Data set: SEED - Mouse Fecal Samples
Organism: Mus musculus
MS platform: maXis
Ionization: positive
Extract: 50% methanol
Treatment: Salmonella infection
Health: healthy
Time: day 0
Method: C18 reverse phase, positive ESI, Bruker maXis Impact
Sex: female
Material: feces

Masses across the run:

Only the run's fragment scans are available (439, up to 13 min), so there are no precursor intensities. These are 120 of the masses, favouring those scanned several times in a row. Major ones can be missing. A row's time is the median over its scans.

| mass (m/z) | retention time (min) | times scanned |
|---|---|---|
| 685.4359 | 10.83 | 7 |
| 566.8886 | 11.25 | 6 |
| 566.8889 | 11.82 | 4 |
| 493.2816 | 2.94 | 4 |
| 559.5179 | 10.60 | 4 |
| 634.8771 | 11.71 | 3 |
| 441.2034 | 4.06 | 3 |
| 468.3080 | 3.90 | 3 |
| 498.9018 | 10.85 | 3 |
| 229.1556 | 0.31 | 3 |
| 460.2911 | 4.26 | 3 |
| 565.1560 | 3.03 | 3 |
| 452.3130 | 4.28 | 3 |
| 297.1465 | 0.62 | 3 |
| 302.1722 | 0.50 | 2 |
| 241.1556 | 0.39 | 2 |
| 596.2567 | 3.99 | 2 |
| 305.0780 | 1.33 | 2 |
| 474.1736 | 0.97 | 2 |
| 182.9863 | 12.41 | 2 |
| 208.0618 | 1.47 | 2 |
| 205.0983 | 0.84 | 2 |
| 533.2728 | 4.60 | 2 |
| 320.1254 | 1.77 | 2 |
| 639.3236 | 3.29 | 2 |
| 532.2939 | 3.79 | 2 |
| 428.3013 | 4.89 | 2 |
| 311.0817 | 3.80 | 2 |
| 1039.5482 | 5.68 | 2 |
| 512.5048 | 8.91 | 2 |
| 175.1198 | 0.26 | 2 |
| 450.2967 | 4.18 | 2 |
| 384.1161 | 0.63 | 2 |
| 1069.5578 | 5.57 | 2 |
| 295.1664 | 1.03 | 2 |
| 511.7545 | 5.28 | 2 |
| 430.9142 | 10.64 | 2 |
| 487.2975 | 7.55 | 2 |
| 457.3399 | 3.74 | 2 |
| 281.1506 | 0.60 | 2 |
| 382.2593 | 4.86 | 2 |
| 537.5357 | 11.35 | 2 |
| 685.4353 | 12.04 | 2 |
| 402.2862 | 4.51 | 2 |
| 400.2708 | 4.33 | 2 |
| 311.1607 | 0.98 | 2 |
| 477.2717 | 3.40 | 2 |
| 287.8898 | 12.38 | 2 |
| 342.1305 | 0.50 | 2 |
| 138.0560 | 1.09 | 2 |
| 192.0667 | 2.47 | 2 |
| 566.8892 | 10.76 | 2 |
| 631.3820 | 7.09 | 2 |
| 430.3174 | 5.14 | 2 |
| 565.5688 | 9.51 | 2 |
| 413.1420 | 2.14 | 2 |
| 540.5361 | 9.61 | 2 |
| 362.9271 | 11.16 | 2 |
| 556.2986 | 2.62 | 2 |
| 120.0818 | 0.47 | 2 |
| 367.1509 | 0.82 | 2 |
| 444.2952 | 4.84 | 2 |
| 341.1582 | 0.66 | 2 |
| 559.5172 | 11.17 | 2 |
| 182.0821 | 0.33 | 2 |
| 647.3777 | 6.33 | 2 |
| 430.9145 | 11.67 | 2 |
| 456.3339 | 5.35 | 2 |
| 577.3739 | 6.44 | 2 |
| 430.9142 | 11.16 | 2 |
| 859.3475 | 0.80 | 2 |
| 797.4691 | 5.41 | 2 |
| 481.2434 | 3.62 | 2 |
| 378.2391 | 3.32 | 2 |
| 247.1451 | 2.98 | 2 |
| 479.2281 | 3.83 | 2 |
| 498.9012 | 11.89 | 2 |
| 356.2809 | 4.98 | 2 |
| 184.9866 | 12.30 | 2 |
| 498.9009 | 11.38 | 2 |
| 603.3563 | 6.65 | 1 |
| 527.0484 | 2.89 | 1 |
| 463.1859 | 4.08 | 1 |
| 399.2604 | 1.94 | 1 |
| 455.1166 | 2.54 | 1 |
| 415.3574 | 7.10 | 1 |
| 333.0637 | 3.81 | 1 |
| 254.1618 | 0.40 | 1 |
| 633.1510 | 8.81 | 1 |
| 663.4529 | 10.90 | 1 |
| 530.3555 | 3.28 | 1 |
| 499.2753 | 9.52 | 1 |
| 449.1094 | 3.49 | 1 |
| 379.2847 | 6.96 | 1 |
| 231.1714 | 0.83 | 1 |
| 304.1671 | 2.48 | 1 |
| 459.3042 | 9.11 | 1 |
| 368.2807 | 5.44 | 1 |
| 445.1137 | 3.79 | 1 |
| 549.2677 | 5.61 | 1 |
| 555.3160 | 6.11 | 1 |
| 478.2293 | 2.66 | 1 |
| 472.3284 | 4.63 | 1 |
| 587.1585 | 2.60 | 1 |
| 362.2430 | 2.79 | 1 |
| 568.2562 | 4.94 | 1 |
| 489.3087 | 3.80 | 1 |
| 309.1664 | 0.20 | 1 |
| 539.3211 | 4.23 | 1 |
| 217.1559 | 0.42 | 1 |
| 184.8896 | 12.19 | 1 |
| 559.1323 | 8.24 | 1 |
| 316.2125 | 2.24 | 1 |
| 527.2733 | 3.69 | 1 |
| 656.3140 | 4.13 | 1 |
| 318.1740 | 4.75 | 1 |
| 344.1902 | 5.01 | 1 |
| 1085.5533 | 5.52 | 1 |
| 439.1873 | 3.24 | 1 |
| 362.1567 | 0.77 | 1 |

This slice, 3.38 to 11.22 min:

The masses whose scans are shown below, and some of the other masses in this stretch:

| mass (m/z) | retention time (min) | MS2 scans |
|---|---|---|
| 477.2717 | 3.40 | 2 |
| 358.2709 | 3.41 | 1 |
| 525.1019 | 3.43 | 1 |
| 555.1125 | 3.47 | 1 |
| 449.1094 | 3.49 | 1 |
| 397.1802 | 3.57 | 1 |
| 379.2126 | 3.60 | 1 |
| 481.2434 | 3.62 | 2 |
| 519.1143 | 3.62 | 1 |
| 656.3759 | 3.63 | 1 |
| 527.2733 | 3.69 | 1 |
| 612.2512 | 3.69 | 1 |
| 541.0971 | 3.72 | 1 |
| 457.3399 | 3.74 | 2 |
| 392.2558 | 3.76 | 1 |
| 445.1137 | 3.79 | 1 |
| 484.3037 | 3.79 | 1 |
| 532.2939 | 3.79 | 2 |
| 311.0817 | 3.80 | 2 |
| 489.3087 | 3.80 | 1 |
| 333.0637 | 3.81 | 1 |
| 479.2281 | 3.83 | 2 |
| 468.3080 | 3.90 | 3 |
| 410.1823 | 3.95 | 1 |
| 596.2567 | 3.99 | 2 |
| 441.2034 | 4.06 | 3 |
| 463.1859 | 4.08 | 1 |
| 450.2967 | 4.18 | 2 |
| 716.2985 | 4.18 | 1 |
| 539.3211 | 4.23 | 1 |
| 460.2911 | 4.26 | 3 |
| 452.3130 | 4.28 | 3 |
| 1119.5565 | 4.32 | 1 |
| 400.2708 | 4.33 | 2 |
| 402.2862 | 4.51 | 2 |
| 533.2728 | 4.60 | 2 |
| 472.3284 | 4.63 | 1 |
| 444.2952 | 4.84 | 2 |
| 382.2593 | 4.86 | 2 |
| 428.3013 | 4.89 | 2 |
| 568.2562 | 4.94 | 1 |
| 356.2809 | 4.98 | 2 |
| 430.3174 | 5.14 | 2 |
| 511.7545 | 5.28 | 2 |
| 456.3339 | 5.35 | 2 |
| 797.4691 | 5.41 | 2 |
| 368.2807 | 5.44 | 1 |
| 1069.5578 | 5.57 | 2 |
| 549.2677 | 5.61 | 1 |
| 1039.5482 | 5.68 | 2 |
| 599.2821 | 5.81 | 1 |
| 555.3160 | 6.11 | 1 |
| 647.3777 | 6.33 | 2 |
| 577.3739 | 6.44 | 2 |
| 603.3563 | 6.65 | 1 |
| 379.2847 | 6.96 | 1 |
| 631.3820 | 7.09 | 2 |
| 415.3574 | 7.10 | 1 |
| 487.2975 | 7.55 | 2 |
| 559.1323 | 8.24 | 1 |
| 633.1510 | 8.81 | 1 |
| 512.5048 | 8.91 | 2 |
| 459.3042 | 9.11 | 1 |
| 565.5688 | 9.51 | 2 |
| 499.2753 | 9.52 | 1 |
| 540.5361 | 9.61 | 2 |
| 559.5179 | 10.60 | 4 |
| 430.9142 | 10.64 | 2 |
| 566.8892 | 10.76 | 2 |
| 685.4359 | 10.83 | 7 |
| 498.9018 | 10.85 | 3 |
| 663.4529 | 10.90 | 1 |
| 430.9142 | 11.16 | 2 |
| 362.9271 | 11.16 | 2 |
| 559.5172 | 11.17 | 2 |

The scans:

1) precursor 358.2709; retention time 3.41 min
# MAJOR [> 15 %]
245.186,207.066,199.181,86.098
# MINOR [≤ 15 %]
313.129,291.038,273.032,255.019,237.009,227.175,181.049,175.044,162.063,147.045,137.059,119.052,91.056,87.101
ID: C18H36N3O4+; most likely C18H35N3O4 as [M+H]+. No structure assigned. This scan alone may not settle the call.
Possible structures for C18H35N3O4 [M+H]+ (probability):
Leu-leu-leu, CC(C)CC(N)C(=O)NC(CC(C)C)C(=O)NC(CC(C)C)C(=O)O, p=28%
Ile-Ile-Ile, CCC(C)C(N)C(=O)NC(C(=O)NC(C(=O)O)C(C)CC)C(C)CC, p=10%
Leu-Ile-Leu, CCC(C)C(NC(=O)C(N)CC(C)C)C(=O)NC(CC(C)C)C(=O)O, p=8%
Leu-Ile-Ile, CCC(C)C(NC(=O)C(NC(=O)C(N)CC(C)C)C(C)CC)C(=O)O, p=5%
Leu-Leu-Ile, CCC(C)C(NC(=O)C(CC(C)C)NC(=O)C(N)CC(C)C)C(=O)O, p=4%
none of these, p=45%
Peaks:
199.181 = C11H23N2O+
147.045 = C9H7O2+
86.098 = C5H12N+

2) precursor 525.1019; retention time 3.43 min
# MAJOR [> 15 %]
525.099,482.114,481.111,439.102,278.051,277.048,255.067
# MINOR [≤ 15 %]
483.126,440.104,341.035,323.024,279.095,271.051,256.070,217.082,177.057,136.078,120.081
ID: Losses from the precursor: CO2 to 481.111, C3H2O3 to 439.102. Small ions: 136.078 C8H10NO+, 120.081 C8H10N+.

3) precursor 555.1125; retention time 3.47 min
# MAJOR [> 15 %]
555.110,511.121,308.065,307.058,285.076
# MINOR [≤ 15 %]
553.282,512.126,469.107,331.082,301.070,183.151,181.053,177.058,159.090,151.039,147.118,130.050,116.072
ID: C25H24NaO13+; most likely C25H24O13 as [M+Na]+. No structure assigned.
Peaks:
555.110 = C25H24NaO13+ (precursor)
511.121 = C24H24NaO11+
307.058 = C16H12NaO5+
301.070 = C14H14NaO6+
151.039 = C6H8NaO3+
147.118 = C11H15+

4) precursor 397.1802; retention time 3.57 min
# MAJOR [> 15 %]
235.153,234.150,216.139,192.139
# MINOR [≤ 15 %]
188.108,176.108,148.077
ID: Ion formula probably C19H29N2O5S+.
Peaks:
234.150 = C14H20NO2+
216.139 = C14H18NO+
192.139 = C12H18NO+
176.108 = C11H14NO+
148.077 = C9H10NO+

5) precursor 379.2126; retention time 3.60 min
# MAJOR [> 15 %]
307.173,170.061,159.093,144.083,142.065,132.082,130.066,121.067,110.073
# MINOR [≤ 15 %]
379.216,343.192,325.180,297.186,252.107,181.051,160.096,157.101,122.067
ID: The ion is C21H31O6+. This scan alone may not settle the call. Some main peaks are unassigned, so the spectrum may be mixed.

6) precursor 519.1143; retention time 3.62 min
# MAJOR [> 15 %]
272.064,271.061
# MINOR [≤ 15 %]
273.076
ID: [M+H]+ of C24H22O13; probably O=C(O)CC(=O)OCC1OC(Oc2cc(O)c3c(=O)cc(-c4ccc(O)cc4)oc3c2)C(O)C(O)C1O or a near isomer.
Peaks:
273.076 = C15H13O5+
271.061 = C15H11O5+

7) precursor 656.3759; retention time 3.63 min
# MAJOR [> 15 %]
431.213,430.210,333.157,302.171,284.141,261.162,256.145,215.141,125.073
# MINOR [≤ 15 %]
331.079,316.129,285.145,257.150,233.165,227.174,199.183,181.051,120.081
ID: Small ions: 125.073 C6H9N2O+, 120.081 C8H10N+.

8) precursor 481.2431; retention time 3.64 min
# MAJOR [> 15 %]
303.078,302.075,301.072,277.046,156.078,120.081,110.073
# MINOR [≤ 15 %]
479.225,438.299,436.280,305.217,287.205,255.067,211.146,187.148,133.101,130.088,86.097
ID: Small ions: 130.088 C6H12NO2+, 120.081 C8H10N+, 86.097 C5H12N+. Commonly read as 120.081 (phenylalanine immonium), though other structures fit.

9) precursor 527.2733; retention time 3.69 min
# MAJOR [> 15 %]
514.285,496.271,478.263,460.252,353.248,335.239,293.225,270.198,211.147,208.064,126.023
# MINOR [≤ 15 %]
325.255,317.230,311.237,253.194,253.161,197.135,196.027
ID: Unknown.

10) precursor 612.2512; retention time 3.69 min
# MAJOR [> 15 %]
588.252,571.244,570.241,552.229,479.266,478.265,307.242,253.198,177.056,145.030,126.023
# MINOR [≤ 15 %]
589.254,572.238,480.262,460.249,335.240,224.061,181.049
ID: C26H46NO11S2+; most likely C26H45NO11S2 as [M+H]+. No structure assigned. Likely class: Steroids and steroid derivatives. This scan alone may not settle the call.
Peaks:
570.241 = C24H44NO10S2+
552.229 = C24H42NO9S2+
480.262 = C25H38NO8+
478.265 = C22H40NO10+
460.249 = C23H40O7S+•
307.242 = C23H31+
253.198 = C19H25+
224.061 = C7H14NO5S+
177.056 = C10H9O3+
145.030 = C9H5O2+
126.023 = C2H8NO3S+

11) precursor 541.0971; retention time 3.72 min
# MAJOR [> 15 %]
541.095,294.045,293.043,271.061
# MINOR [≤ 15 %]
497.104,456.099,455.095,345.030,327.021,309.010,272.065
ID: [M+Na]+ of C24H22O13; probably Malonylgenistin, O=C(O)CC(=O)OCC1OC(Oc2cc(O)c3c(=O)c(-c4ccc(O)cc4)coc3c2)C(O)C(O)C1O or a near isomer.
Possible structures for C24H22O13 [M+Na]+ (probability):
Malonylgenistin, O=C(O)CC(=O)OCC1OC(Oc2cc(O)c3c(=O)c(-c4ccc(O)cc4)coc3c2)C(O)C(O)C1O, p=23%
O=C(O)CC(=O)OCC1OC(Oc2cc(O)c3c(=O)cc(-c4ccc(O)cc4)oc3c2)C(O)C(O)C1O, p=16%
none of these, p=61%
Peaks:
541.095 = C24H22NaO13+ (precursor)
455.095 = C21H20NaO10+
293.043 = C15H10NaO5+

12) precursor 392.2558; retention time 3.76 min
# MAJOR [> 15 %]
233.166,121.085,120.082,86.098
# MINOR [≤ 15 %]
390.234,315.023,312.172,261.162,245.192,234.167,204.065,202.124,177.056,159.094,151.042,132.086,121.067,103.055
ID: Tentatively Phe-Leu-Ile, CCC(C)C(NC(=O)C(CC(C)C)NC(=O)C(N)Cc1ccccc1)C(=O)O or a related isomer (C21H33N3O4, [M+H]+). Likely class: Polypeptides.
Peaks:
312.172 = C18H22N3O2+
261.162 = C15H21N2O2+
245.192 = C17H25O+
233.166 = C14H21N2O+
202.124 = C13H16NO+
177.056 = C10H9O3+
159.094 = C10H11N2+
120.082 = C8H10N+
103.055 = C8H7+
86.098 = C5H12N+

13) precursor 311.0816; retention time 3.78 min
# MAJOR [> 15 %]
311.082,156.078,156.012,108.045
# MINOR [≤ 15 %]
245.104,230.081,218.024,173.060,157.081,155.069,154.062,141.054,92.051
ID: [M+H]+ of C12H14N4O4S, probably Sulfadimethoxine, COc1cc(NS(=O)(=O)c2ccc(N)cc2)nc(OC)n1. Likely class: Benzene and substituted derivatives.
Possible structures for C12H14N4O4S [M+H]+ (probability):
Sulfadimethoxine, COc1cc(NS(=O)(=O)c2ccc(N)cc2)nc(OC)n1, p=79%
sulphamoprine, COc1cc(OC)nc(NS(=O)(=O)c2ccc(N)cc2)n1, p=9%
Sulfadoxine, COc1ncnc(NS(=O)(=O)c2ccc(N)cc2)c1OC, p=5%
none of these, p=7%
Peaks:
311.082 = C12H15N4O4S+ (precursor)
245.104 = C12H13N4O2+
218.024 = C6H8N3O4S+
156.078 = C6H10N3O2+
156.012 = C6H6NO2S+
154.062 = C6H8N3O2+
108.045 = C6H6NO+
92.051 = C6H6N+

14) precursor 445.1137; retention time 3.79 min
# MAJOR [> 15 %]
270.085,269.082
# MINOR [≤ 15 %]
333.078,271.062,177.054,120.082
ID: Tentatively Formononetin 7-O-glucuronide, COc1ccc(-c2coc3cc(OC4OC(C(=O)O)C(O)C(O)C4O)ccc3c2=O)cc1 or a related isomer (C22H20O10, [M+H]+).
Peaks:
271.062 = C15H11O5+
269.082 = C16H13O4+

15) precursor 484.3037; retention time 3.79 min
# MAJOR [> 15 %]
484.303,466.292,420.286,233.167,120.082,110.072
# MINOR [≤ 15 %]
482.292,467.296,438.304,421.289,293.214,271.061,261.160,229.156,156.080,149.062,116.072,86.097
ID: Ion formula probably C24H42N3O7+. This scan alone may not settle the call.
Peaks:
484.303 = C24H42N3O7+ (precursor)
466.292 = C24H40N3O6+
293.214 = C18H29O3+
261.160 = C15H21N2O2+
233.167 = C14H21N2O+
229.156 = C11H21N2O3+
120.082 = C8H10N+
116.072 = C5H10NO2+
110.072 = C5H8N3+
86.097 = C5H12N+

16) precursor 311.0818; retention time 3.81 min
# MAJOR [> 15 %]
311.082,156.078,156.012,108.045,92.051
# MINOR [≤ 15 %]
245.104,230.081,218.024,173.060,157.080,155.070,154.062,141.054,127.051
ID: [M+H]+ of C12H14N4O4S, probably Sulfadimethoxine, COc1cc(NS(=O)(=O)c2ccc(N)cc2)nc(OC)n1.
Possible structures for C12H14N4O4S [M+H]+ (probability):
Sulfadimethoxine, COc1cc(NS(=O)(=O)c2ccc(N)cc2)nc(OC)n1, p=79%
sulphamoprine, COc1cc(OC)nc(NS(=O)(=O)c2ccc(N)cc2)n1, p=9%
Sulfadoxine, COc1ncnc(NS(=O)(=O)c2ccc(N)cc2)c1OC, p=5%
none of these, p=7%
Peaks:
311.082 = C12H15N4O4S+ (precursor)
245.104 = C12H13N4O2+
218.024 = C6H8N3O4S+
156.078 = C6H10N3O2+
156.012 = C6H6NO2S+
154.062 = C6H8N3O2+
127.051 = C5H7N2O2+
108.045 = C6H6NO+
92.051 = C6H6N+

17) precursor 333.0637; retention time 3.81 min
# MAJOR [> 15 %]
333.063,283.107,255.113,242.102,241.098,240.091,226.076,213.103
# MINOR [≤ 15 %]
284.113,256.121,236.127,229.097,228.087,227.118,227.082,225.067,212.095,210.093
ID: Elutes with scan 13, and together they fit one molecule, C12H14N4O4S, as [M+H]+ there and [M+Na]+ here. So this ion is probably C12H14N4NaO4S+.

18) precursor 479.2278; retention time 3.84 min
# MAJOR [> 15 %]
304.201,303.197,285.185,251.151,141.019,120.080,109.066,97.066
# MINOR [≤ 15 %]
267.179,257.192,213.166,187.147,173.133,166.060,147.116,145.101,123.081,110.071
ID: Losses from the precursor: C6H8O6 to 303.197. Small ions: 109.066 C7H9O+, 97.066 C6H9O+.

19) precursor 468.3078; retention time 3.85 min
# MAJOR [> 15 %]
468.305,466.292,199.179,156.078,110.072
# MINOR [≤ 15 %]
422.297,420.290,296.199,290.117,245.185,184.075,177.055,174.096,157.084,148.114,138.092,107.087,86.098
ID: Small ions: 148.114 C10H14N+, 107.087 C8H11+, 86.098 C5H12N+.

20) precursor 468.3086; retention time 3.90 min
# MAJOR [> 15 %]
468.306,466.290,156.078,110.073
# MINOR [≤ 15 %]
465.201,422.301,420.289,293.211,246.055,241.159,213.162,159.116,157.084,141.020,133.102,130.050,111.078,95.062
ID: Small ions: 141.020 C6H5O4+, 133.102 C10H13+, 130.050 C5H8NO3+, 95.062 C5H7N2+.

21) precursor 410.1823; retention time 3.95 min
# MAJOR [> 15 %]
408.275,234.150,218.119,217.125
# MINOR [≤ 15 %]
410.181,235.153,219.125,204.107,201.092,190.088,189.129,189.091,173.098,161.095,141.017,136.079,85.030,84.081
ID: C20H28NO8+; most likely C20H27NO8 as [M+H]+. No structure assigned.
Peaks:
410.181 = C20H28NO8+ (precursor)
234.150 = C14H20NO2+
218.119 = C13H16NO2+
217.125 = C14H17O2+
190.088 = C11H12NO2+
189.129 = C13H17O+
173.098 = C12H13O+
85.030 = C4H5O2+
84.081 = C5H10N+

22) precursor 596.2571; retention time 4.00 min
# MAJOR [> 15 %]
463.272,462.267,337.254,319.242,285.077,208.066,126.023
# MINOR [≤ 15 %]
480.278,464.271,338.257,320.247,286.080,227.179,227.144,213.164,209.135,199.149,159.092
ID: Tentatively 3-Sulfocholyltaurine, CC(CCC(=O)NCCS(=O)(=O)O)C1CCC2C3C(O)CC4CC(OS(=O)(=O)O)CCC4(C)C3CC(O)C12C or a related isomer (C26H45NO10S2, [M+H]+).
Possible structures for C26H45NO10S2 [M+H]+ (probability):
3-Sulfocholyltaurine, CC(CCC(=O)NCCS(=O)(=O)O)C1CCC2C3C(O)CC4CC(OS(=O)(=O)O)CCC4(C)C3CC(O)C12C, p=40%
CC(CCC(=O)NCCS(=O)(=O)O)C1CCC2C3C(OS(=O)(=O)O)CC4CC(O)CCC4(C)C3CC(O)C12C, p=13%
CC(CCC(=O)NCCS(=O)(=O)O)C1CCC2C3C(OS(=O)(=O)O)C(O)C4CC(O)CCC4(C)C3CCC12C, p=6%
none of these, p=41%
Peaks:
337.254 = C24H33O+
319.242 = C24H31+
227.144 = C16H19O+
213.164 = C16H21+
209.135 = C16H17+
208.066 = C7H14NO4S+
199.149 = C15H19+
126.023 = C2H8NO3S+

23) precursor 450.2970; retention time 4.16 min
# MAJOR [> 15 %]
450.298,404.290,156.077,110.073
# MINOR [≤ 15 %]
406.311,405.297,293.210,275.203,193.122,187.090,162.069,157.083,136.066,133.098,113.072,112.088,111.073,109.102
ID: C24H40N3O5+; most likely C24H39N3O5 as [M+H]+. No structure assigned.
Peaks:
450.298 = C24H40N3O5+ (precursor)
406.311 = C23H40N3O3+
293.210 = C13H29N2O5+
275.203 = C18H27O2+
156.077 = C6H10N3O2+
133.098 = C5H13N2O2+
113.072 = C5H9N2O+
112.088 = C5H10N3+
110.073 = C5H8N3+
109.102 = C8H13+

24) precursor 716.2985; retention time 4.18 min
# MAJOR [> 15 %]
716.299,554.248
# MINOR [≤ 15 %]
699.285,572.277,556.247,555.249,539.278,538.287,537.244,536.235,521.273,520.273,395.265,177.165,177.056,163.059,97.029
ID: Losses from the precursor: C6H10O5 to 554.248, C6H12O6 to 536.235.

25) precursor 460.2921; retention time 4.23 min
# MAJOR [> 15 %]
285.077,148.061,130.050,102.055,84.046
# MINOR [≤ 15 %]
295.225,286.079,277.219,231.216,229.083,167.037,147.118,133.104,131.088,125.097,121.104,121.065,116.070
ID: C23H42NO8+; most likely C23H41NO8 as [M+H]+. No structure assigned.
Possible structures for C23H41NO8 [M+H]+ (probability):
O=C(O)CCCCCCCC(O)CCCCCCCCC(=O)NC(CCC(=O)O)C(=O)O (in silico), p=13%
none of these, p=87%
Peaks:
277.219 = C18H29O2+
148.061 = C5H10NO4+
147.118 = C11H15+
130.050 = C5H8NO3+
125.097 = C8H13O+
121.065 = C8H9O+
102.055 = C4H8NO2+
84.046 = C4H6NO+

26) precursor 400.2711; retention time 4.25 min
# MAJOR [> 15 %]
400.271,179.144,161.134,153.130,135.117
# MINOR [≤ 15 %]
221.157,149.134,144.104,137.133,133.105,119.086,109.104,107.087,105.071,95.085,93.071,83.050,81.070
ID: C21H38NO6+; most likely C21H37NO6 as [M+H]+. No structure assigned.
Peaks:
400.271 = C21H38NO6+ (precursor)
221.157 = C14H21O2+
179.144 = C12H19O+
161.134 = C12H17+
153.130 = C10H17O+
149.134 = C11H17+
144.104 = C7H14NO2+
137.133 = C10H17+
135.117 = C10H15+
119.086 = C9H11+
107.087 = C8H11+
105.071 = C8H9+
95.085 = C7H11+
93.071 = C7H9+
83.050 = C5H7O+
81.070 = C6H9+

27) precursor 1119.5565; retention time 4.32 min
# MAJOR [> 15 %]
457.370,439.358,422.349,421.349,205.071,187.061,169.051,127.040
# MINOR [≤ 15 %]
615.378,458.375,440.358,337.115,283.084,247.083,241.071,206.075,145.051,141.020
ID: C54H87O24+; most likely C54H86O24 as [M+H]+. No structure assigned.
Peaks:
457.370 = C30H49O3+
439.358 = C30H47O2+
421.349 = C30H45O+
337.115 = C13H21O10+
283.084 = C13H15O7+
247.083 = C10H15O7+
241.071 = C11H13O6+
205.071 = C8H13O6+
187.061 = C8H11O5+
169.051 = C8H9O4+
145.051 = C6H9O4+
141.020 = C6H5O4+
127.040 = C6H7O3+

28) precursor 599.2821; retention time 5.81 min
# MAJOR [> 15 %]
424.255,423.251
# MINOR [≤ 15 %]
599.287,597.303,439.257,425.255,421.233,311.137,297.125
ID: Ion formula probably C31H44NaO10+. This scan alone may not settle the call.
Peaks:
599.287 = C31H44NaO10+ (precursor)
439.257 = C20H39O10+
423.251 = C25H36NaO4+
311.137 = C12H23O9+

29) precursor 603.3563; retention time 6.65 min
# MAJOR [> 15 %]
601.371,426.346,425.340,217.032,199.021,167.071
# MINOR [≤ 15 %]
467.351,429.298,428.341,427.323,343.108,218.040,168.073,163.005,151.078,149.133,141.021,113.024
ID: Losses from the precursor: C6H8O6 to 427.323. Small ions: 113.024 C5H5O3+.

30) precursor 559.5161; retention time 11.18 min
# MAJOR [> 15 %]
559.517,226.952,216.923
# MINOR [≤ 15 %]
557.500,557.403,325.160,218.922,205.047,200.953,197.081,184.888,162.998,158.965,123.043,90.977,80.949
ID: Reads as inorganic or metal-containing ion.

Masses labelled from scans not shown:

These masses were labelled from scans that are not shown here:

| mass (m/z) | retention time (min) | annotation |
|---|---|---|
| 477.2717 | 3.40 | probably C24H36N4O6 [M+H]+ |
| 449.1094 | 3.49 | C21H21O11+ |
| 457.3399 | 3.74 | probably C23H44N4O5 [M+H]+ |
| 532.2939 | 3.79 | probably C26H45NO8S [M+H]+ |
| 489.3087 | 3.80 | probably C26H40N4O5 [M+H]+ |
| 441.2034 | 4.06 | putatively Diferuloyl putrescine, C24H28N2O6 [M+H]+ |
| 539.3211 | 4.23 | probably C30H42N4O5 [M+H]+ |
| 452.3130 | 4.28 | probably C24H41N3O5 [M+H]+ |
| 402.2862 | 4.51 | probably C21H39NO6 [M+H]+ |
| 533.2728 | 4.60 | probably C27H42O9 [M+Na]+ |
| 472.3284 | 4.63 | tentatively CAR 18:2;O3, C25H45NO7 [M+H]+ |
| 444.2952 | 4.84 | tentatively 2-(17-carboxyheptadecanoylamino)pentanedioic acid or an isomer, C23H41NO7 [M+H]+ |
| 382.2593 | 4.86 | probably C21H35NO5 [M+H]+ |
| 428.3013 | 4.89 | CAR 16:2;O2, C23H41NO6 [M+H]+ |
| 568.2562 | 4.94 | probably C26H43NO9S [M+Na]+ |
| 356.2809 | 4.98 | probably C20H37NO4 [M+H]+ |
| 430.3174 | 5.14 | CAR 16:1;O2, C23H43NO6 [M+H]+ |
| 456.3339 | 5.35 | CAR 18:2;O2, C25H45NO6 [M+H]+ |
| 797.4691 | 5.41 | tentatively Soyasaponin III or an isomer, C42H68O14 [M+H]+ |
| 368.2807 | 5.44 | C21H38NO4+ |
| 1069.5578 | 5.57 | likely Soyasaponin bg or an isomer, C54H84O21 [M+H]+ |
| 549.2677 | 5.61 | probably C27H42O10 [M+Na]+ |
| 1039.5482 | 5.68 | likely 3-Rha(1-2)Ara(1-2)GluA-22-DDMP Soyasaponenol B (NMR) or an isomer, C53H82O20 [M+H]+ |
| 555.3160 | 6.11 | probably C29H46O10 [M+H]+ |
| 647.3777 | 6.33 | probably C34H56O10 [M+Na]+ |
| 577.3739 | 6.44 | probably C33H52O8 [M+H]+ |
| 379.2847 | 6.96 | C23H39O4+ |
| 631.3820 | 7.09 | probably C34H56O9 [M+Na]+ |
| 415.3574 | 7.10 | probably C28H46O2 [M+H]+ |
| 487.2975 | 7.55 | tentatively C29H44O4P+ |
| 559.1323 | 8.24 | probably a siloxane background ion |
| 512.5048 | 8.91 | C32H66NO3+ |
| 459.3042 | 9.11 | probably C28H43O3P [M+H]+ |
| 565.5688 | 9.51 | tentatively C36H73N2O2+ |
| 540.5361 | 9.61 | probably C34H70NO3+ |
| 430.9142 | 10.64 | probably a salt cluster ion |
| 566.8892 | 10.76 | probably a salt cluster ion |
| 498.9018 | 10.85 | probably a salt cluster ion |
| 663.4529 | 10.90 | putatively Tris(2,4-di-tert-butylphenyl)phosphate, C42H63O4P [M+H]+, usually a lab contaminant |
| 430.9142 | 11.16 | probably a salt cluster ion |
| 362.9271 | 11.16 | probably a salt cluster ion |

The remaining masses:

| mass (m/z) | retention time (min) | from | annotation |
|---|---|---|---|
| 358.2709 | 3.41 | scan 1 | probably C18H35N3O4 [M+H]+ |
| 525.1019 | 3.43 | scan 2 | unknown |
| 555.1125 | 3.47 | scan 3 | probably C25H24O13 [M+Na]+ |
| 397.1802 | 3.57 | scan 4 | tentatively C19H29N2O5S+ |
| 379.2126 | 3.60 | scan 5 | probably C21H31O6+ (the spectrum may be mixed) |
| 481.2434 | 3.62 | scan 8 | unknown |
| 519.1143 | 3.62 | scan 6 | likely O=C(O)CC(=O)OCC1OC(Oc2cc(O)c3c(=O)cc(-c4ccc(O)cc4)oc3c2)C(O)C(O)C1O or an isomer, C24H22O13 [M+H]+ |
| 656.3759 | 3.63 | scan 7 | unknown |
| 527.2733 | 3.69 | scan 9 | unknown |
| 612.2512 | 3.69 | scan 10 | probably C26H45NO11S2 [M+H]+ |
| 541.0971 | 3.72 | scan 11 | likely Malonylgenistin or an isomer, C24H22O13 [M+Na]+ |
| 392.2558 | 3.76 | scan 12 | tentatively Phe-Leu-Ile or an isomer, C21H33N3O4 [M+H]+ |
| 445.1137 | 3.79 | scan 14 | tentatively Formononetin 7-O-glucuronide or an isomer, C22H20O10 [M+H]+ |
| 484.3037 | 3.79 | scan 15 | tentatively C24H42N3O7+ |
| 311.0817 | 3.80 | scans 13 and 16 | likely Sulfadimethoxine, C12H14N4O4S [M+H]+, often an added standard |
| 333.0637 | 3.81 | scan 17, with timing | probably [M+Na]+ of the molecule that gives 311.0817 (likely Sulfadimethoxine), often an added standard |
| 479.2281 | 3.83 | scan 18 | unknown |
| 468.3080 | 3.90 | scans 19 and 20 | unknown |
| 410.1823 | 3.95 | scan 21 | probably C20H27NO8 [M+H]+ |
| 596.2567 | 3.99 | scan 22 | tentatively 3-Sulfocholyltaurine or an isomer, C26H45NO10S2 [M+H]+ |
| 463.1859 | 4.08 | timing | probably [M+Na]+ of the molecule that gives 441.2034 (putatively Diferuloyl putrescine) |
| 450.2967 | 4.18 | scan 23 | probably C24H39N3O5 [M+H]+ |
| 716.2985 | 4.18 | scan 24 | unknown |
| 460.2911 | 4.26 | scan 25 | probably C23H41NO8 [M+H]+ |
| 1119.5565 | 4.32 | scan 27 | probably C54H86O24 [M+H]+ |
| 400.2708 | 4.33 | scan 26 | probably C21H37NO6 [M+H]+ |
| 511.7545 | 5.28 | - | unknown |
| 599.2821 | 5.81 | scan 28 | tentatively C31H44NaO10+ |
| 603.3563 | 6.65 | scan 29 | unknown |
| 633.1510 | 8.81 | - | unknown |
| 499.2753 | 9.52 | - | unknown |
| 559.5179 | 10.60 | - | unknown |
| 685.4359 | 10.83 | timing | probably [M+Na]+ of the molecule that gives 663.4529 (putatively Tris(2,4-di-tert-butylphenyl)phosphate), usually a lab contaminant |
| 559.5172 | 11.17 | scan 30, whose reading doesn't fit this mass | unknown |

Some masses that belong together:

- At 3.80 min, 2 masses probably come from one molecule, likely Sulfadimethoxine (C12H14N4O4S), often an added standard: 311.0817 [M+H]+ and 333.0637 [M+Na]+.
- At 4.06 min, 2 masses probably come from one molecule, putatively Diferuloyl putrescine (C24H28N2O6): 441.2034 [M+H]+ and 463.1859 [M+Na]+.
- At 10.90 min, 2 masses probably come from one molecule, putatively Tris(2,4-di-tert-butylphenyl)phosphate (C42H63O4P), usually a lab contaminant: 663.4529 [M+H]+ and 685.4359 [M+Na]+.